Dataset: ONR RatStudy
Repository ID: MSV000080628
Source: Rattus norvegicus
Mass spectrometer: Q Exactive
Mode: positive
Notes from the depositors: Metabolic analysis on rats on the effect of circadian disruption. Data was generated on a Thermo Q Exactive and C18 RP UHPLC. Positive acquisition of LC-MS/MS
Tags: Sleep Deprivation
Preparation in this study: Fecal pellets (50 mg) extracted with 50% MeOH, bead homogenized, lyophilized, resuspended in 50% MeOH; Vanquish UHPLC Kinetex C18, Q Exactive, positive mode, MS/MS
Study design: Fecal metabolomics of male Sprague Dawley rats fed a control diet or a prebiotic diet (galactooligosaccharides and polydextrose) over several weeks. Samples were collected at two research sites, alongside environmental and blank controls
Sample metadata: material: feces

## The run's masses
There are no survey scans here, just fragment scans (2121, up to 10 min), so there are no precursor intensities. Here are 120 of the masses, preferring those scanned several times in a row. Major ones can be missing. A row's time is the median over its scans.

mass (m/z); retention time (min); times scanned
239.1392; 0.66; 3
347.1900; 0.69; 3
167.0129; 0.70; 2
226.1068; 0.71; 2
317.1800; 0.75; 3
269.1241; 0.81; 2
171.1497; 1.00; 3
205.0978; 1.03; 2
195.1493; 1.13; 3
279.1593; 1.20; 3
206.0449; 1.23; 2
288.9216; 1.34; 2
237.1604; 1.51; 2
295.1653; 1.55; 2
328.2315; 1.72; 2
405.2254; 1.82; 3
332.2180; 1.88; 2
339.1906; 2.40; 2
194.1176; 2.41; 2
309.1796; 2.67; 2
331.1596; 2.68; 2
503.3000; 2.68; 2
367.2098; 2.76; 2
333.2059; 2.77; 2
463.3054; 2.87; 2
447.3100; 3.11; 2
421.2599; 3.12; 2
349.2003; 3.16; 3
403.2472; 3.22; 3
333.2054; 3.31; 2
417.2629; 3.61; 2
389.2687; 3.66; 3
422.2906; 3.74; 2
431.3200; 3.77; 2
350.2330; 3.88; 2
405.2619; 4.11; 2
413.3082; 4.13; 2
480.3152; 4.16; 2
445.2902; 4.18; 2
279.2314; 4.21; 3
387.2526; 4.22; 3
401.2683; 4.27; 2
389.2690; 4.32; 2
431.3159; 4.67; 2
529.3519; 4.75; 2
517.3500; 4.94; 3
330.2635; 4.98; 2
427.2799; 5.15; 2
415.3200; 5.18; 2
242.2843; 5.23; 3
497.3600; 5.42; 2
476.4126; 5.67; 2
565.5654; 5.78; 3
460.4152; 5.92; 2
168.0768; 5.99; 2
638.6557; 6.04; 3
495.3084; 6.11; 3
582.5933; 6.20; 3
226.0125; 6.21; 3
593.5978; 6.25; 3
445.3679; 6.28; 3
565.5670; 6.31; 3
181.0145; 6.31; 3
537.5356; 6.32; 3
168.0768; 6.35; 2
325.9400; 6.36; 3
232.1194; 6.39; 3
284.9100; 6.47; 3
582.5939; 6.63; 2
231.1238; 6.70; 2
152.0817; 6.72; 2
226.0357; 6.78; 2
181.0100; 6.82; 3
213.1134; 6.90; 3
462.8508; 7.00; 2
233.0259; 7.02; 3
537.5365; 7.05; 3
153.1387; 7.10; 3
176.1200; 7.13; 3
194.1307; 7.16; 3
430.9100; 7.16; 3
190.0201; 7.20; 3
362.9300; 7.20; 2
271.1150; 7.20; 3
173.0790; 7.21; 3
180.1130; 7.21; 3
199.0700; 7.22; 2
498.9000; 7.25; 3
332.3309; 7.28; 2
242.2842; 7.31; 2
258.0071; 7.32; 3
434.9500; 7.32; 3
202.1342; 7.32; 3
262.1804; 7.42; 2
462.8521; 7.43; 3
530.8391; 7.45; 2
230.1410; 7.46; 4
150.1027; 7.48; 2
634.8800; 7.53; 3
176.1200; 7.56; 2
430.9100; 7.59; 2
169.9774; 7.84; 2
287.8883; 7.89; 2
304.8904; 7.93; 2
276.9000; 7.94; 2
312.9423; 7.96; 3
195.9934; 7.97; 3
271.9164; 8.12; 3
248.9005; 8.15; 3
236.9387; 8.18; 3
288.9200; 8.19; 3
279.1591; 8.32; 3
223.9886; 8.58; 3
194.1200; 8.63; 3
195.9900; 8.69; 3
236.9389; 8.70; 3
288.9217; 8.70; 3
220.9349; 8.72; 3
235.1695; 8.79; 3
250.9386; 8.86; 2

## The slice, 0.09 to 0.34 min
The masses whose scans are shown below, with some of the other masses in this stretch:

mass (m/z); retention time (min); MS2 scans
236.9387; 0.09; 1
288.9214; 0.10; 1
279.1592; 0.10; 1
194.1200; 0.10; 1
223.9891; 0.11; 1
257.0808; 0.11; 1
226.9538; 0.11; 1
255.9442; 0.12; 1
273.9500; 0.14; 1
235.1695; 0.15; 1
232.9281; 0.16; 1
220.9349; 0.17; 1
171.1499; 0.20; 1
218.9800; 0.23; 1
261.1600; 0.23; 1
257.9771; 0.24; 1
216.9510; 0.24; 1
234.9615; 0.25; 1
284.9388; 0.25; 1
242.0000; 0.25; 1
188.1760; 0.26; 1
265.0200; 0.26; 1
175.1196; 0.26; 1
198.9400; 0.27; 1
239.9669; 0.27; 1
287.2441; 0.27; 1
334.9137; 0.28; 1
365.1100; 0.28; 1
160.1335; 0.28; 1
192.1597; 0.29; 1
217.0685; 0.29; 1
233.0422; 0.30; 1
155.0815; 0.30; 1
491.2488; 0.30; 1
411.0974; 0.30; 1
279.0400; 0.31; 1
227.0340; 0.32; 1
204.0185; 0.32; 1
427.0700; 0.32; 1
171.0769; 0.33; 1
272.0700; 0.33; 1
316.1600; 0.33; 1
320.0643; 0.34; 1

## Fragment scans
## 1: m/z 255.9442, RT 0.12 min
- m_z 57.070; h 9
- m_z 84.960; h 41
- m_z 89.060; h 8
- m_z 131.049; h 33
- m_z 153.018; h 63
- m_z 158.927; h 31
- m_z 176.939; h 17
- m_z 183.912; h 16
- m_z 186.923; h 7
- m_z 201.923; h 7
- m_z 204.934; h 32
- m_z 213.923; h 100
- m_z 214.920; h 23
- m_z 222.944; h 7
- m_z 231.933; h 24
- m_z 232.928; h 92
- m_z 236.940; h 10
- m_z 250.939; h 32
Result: Likely inorganic or metal-containing ion.

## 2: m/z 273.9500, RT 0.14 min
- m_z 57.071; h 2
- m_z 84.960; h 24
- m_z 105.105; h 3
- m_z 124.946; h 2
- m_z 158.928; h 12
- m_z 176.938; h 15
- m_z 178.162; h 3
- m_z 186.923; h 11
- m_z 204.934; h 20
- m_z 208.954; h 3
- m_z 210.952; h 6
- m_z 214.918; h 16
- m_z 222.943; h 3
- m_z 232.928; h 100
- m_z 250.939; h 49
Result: Likely inorganic or metal-containing ion.

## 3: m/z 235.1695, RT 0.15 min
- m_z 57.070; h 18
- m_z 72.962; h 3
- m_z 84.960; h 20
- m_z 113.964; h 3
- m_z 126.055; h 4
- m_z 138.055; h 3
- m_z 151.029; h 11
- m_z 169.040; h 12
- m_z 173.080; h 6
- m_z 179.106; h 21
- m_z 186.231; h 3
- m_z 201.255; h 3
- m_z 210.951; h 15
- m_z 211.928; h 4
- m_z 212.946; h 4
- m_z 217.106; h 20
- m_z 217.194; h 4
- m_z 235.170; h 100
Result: Tentatively 3,5-Ditert-butyl-4-hydroxybenzaldehyde, CC(C)(C)c1cc(C=O)cc(C(C)(C)C)c1O (C15H22O2, [M+H]+).

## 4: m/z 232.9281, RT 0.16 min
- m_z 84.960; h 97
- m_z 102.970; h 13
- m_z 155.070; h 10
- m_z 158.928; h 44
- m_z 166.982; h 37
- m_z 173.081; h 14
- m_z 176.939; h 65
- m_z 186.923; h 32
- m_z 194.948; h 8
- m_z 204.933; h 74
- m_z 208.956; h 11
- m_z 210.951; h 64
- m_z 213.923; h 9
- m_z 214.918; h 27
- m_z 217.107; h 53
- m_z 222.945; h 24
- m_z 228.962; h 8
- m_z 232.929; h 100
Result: Likely inorganic or metal-containing ion.

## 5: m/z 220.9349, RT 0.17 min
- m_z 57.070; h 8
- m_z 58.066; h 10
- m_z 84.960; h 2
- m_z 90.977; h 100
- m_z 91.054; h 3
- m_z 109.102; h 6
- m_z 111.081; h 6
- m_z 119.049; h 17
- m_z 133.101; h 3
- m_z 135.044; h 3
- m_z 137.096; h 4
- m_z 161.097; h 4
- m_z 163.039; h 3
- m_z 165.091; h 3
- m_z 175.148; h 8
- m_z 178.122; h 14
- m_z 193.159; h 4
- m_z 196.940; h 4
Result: Likely inorganic or metal-containing ion. A better scan would help confirm this.

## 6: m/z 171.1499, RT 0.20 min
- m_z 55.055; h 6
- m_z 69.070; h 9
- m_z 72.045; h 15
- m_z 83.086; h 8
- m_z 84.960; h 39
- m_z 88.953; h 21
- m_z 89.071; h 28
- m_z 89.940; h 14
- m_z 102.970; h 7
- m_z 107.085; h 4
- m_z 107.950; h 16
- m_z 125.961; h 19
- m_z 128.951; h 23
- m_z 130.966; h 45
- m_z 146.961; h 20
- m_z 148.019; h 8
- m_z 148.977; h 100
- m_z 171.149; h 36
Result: Best ion formula, uncertain: C9H19N2O+. Much of the strong signal is not assigned to this ion.

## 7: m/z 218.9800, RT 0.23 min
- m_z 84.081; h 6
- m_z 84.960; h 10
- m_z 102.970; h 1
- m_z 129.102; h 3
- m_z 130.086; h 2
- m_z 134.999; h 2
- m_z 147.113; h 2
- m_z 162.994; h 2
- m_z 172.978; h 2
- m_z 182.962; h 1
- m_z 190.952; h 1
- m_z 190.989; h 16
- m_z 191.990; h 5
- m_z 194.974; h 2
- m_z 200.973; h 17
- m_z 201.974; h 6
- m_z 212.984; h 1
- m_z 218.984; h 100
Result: Likely inorganic or metal-containing ion. A better scan would help confirm this.

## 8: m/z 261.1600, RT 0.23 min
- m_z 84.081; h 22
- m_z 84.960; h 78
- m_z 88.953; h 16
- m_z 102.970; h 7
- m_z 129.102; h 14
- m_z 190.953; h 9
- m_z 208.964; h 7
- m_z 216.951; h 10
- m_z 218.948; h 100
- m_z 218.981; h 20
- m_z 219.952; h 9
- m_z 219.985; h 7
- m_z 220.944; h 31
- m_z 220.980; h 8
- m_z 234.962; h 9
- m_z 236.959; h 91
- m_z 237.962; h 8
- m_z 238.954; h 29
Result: Fragments with one fitting formula: 84.081 C5H10N+. Commonly read as 84.081 (lysine or pipecolate immonium), though other structures fit.

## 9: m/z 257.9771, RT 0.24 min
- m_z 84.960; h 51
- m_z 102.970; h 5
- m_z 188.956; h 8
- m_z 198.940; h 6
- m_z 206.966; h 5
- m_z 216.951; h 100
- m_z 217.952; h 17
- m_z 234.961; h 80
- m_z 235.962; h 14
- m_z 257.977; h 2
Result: Likely inorganic or metal-containing ion.

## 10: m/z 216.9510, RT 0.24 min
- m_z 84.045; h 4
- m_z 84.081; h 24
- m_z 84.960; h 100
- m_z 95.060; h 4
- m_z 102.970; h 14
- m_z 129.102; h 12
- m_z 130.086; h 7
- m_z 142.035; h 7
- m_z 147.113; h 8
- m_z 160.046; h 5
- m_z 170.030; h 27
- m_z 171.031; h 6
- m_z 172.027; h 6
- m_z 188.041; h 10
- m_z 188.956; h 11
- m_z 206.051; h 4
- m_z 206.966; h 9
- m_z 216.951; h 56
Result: Precursor loses CO to 188.956.

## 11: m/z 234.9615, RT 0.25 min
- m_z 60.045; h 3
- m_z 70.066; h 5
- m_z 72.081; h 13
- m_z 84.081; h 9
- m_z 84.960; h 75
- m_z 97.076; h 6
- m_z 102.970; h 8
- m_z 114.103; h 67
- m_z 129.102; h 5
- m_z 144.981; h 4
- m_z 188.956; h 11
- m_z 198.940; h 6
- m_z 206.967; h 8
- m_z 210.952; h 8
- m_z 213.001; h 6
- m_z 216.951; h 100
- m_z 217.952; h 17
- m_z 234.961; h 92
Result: Probably not a sample metabolite as such: calcium adduct ion, CaC8H5NO3S+.

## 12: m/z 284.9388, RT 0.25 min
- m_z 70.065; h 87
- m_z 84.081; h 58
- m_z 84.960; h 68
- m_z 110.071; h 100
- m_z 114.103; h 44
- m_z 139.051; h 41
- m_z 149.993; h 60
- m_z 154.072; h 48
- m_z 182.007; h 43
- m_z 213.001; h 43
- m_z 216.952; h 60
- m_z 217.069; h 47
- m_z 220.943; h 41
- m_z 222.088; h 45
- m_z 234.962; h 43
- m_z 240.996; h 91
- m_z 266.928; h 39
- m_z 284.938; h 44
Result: Precursor loses H2O to 266.928. Fragments with one fitting formula: 84.081 C5H10N+, 70.065 C4H8N+. Commonly read as 84.081 (lysine or pipecolate immonium), 70.065 (proline immonium), though other structures fit.

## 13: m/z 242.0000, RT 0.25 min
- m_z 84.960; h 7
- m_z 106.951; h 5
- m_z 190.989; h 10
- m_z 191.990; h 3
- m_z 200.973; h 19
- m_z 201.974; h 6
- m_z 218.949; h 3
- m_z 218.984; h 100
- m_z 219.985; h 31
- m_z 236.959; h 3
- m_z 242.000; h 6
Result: Likely inorganic or metal-containing ion.

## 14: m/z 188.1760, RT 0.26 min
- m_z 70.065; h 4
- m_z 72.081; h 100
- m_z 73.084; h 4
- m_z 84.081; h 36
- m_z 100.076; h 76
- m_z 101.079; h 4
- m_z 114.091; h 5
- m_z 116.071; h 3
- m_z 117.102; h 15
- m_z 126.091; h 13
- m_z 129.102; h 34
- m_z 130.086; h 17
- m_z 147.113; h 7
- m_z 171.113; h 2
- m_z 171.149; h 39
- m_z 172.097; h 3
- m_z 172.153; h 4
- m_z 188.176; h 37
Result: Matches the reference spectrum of N1-Acetylspermidine. Formula C9H21N3O, ion [M+H]+, structure CC(=O)NCCCNCCCCN.
Fragment ions: 188.176 C9H22N3O+ precursor; 171.149 C9H19N2O+ loss of NH3; 129.102 C6H13N2O+ from *CNCCCNC(C)=O; 117.102 C5H13N2O+ from *NCCCNC(C)=O; 114.091 C6H12NO+ loss of C3H10N2; 100.076 C5H10NO+ from *CCCNC(C)=O; 84.081 C5H10N+; 72.081 C4H10N+ from *CCCCN; 70.065 C4H8N+

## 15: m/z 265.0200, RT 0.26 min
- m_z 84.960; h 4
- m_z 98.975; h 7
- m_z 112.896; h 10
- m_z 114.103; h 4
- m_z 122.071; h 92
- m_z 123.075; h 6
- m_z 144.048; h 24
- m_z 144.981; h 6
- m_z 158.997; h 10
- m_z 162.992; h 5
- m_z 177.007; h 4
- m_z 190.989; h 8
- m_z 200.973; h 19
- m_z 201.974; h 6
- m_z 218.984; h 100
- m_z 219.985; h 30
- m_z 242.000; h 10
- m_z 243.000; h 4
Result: Likely inorganic or metal-containing ion. A better scan would help confirm this.

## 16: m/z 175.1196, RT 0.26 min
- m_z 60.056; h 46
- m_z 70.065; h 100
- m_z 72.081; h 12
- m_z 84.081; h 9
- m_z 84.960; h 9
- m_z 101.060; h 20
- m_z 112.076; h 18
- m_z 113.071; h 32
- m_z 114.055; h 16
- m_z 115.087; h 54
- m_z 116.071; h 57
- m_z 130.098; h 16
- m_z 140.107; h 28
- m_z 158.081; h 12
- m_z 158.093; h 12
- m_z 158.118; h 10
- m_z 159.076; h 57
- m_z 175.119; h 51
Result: Composition C6H15N4O2+; not identified further. Class: Carboxylic acids and derivatives. May be an in-source fragment.
Fragment ions: 175.119 C6H15N4O2+ precursor; 158.093 C6H12N3O2+ loss of NH3; 130.098 C5H12N3O+ loss of CH3NO; 116.071 C5H10NO2+ loss of CH5N3; 115.087 C5H11N2O+ loss of CH4N2O; 114.055 C5H8NO2+ loss of CH7N3; 113.071 C5H9N2O+ loss of CH6N2O; 84.081 C5H10N+ loss of CH5N3O2; 72.081 C4H10N+; 70.065 C4H8N+

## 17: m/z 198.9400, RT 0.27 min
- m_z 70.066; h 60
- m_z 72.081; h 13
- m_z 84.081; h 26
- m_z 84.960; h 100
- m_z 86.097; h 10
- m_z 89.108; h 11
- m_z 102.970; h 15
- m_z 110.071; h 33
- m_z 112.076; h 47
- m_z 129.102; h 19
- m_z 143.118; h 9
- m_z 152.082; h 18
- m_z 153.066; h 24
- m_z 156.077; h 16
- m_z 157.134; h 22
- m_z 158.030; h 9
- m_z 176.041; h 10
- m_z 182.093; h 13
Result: Unassigned.

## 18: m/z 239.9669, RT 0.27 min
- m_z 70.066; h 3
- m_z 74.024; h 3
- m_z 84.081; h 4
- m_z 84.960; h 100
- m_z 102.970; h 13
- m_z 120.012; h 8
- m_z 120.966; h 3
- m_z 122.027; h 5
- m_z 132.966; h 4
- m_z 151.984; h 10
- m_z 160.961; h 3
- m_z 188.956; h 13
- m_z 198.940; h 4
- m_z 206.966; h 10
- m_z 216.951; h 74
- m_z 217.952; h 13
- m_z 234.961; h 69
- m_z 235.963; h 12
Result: Likely inorganic or metal-containing ion.

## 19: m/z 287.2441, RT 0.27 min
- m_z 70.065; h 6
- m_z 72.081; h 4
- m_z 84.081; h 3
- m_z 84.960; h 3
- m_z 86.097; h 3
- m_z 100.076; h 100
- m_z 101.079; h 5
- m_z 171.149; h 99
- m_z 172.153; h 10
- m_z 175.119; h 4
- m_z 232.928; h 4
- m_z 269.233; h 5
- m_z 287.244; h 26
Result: [M+H]+ of C14H30N4O2, probably N1,N12-Diacetylspermine, CC(=O)NCCCNCCCCNCCCNC(C)=O. Class: Carboximidic acids and derivatives.
Fragment ions: 287.244 C14H31N4O2+ precursor; 269.233 C14H29N4O+ loss of H2O; 171.149 C9H19N2O+ from *CCCCNCCCNC(C)=O; 100.076 C5H10NO+ from *CCCNC(C)=O; 70.065 C4H8N+
Ranked candidates for C14H30N4O2 [M+H]+: N1,N12-Diacetylspermine, CC(=O)NCCCNCCCCNCCCNC(C)=O 0.73; none of these 0.27

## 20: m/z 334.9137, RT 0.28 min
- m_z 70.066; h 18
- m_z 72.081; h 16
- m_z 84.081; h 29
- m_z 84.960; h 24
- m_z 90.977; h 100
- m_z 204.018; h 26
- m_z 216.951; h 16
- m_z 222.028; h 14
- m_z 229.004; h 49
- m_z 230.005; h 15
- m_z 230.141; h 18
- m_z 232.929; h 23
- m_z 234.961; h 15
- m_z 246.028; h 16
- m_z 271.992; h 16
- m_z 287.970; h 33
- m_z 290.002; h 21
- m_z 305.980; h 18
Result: Likely inorganic or metal-containing ion. A better scan would help confirm this.

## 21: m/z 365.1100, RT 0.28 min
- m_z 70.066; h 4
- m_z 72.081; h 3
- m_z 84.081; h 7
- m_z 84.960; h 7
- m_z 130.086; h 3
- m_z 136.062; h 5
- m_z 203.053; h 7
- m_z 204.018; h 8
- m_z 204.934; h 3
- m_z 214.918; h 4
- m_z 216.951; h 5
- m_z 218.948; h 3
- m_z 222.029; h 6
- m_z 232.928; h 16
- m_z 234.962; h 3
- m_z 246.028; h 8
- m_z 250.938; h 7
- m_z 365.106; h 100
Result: Probably not a sample metabolite as such: iron adduct ion, FeC14H29O5S+.

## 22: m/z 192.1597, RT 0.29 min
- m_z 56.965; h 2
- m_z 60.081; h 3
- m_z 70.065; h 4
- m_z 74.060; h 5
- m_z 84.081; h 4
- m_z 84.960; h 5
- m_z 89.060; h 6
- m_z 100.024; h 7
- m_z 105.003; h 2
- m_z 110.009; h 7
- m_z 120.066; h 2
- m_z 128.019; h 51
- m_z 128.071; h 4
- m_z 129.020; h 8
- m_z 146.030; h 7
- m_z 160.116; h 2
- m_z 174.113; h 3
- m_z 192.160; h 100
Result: Best ion formula, uncertain: C9H22NO3+.

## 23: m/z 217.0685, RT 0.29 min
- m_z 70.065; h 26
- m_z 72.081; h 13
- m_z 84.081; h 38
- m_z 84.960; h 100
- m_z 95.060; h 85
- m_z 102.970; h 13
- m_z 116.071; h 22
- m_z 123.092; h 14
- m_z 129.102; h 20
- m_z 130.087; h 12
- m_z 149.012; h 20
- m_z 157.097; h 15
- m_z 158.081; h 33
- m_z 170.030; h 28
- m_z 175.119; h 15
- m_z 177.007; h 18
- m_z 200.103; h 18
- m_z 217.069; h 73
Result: Fragments with one fitting formula: 95.060 C5H7N2+, 70.065 C4H8N+. Commonly read as 70.065 (proline immonium), though other structures fit.

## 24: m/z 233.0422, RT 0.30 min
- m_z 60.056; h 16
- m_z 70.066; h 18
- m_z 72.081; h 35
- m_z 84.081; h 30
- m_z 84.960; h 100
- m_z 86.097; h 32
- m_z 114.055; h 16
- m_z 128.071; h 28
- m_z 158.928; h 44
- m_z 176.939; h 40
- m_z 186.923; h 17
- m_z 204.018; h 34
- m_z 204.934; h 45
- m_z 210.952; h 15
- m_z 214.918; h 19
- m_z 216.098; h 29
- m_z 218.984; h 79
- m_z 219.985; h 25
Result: Fragments with one fitting formula: 114.055 C5H8NO2+, 84.081 C5H10N+, 72.081 C4H10N+, 70.066 C4H8N+. Commonly read as 84.081 (lysine or pipecolate immonium), 70.066 (proline immonium), though other structures fit.

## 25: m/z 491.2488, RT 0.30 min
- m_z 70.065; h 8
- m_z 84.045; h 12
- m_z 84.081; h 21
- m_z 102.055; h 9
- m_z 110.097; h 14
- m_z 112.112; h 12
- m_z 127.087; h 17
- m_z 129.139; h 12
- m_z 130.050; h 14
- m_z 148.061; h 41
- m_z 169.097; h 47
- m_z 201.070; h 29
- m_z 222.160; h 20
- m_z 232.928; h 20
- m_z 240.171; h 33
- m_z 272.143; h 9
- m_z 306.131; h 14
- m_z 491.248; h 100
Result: Fragments with one fitting formula: 130.050 C5H8NO3+, 129.139 C7H17N2+, 112.112 C7H14N+, 110.097 C7H12N+, 102.055 C4H8NO2+, 84.081 C5H10N+, 84.045 C4H6NO+, 70.065 C4H8N+. Commonly read as 84.081 (lysine or pipecolate immonium), 84.045 (glutamate or glutamine fragment), 70.065 (proline immonium), though other structures fit.

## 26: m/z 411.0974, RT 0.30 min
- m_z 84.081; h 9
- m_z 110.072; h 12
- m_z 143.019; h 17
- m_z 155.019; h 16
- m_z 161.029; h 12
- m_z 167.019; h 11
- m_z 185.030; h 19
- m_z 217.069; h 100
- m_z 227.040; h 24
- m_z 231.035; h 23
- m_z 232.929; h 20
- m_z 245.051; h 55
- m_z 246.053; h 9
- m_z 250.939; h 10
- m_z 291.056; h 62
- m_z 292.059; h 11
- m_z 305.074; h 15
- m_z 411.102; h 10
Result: Formula candidates: C16H19N4O7S+, score 0.31. Precursor loses C6H12O6 to 231.035. Fragments with one fitting formula: 84.081 C5H10N+.

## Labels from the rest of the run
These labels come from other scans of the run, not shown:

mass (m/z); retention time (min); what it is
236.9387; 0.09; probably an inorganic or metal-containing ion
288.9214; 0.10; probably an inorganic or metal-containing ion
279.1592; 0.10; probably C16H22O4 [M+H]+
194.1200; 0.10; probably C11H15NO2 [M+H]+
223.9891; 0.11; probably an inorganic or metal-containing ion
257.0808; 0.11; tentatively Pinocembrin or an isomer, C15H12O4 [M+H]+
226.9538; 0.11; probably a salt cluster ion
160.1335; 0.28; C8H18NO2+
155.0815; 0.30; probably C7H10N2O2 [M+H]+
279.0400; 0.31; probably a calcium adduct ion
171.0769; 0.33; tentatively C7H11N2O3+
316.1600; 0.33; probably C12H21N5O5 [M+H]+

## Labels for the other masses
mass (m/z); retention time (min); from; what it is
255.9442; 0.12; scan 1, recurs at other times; probably an inorganic or metal-containing ion (perhaps background, or a peak's tail)
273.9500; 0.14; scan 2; probably an inorganic or metal-containing ion
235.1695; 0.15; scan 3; tentatively 3,5-Ditert-butyl-4-hydroxybenzaldehyde, C15H22O2 [M+H]+, usually a lab contaminant
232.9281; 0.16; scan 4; probably an inorganic or metal-containing ion
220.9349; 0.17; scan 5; probably an inorganic or metal-containing ion
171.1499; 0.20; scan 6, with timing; probably [M+H-NH3]+ of the molecule that gives 188.1760 (putatively N1-Acetylspermidine)
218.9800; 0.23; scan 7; probably an inorganic or metal-containing ion
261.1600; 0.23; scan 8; unassigned
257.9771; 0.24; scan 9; probably an inorganic or metal-containing ion
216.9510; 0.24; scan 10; unassigned
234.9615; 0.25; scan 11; probably a calcium adduct ion
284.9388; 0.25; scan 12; unassigned
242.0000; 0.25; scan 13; probably an inorganic or metal-containing ion
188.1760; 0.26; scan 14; putatively N1-Acetylspermidine, C9H21N3O [M+H]+
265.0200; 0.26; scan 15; probably an inorganic or metal-containing ion
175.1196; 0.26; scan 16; C6H15N4O2+
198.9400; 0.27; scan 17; unassigned
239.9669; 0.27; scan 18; probably an inorganic or metal-containing ion
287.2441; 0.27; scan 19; likely N1,N12-Diacetylspermine, C14H30N4O2 [M+H]+
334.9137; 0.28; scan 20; probably an inorganic or metal-containing ion
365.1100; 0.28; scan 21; probably an iron adduct ion
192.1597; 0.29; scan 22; tentatively C9H22NO3+
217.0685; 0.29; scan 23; unassigned
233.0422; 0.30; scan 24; unassigned
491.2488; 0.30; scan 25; unassigned
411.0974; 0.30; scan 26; unassigned
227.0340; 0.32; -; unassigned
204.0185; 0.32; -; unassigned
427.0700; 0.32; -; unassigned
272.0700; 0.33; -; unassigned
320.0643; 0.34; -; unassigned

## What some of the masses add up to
- At 0.26 min, 2 masses probably come from one molecule, putatively N1-Acetylspermidine (C9H21N3O): 188.1760 [M+H]+ and 171.1499 [M+H-NH3]+.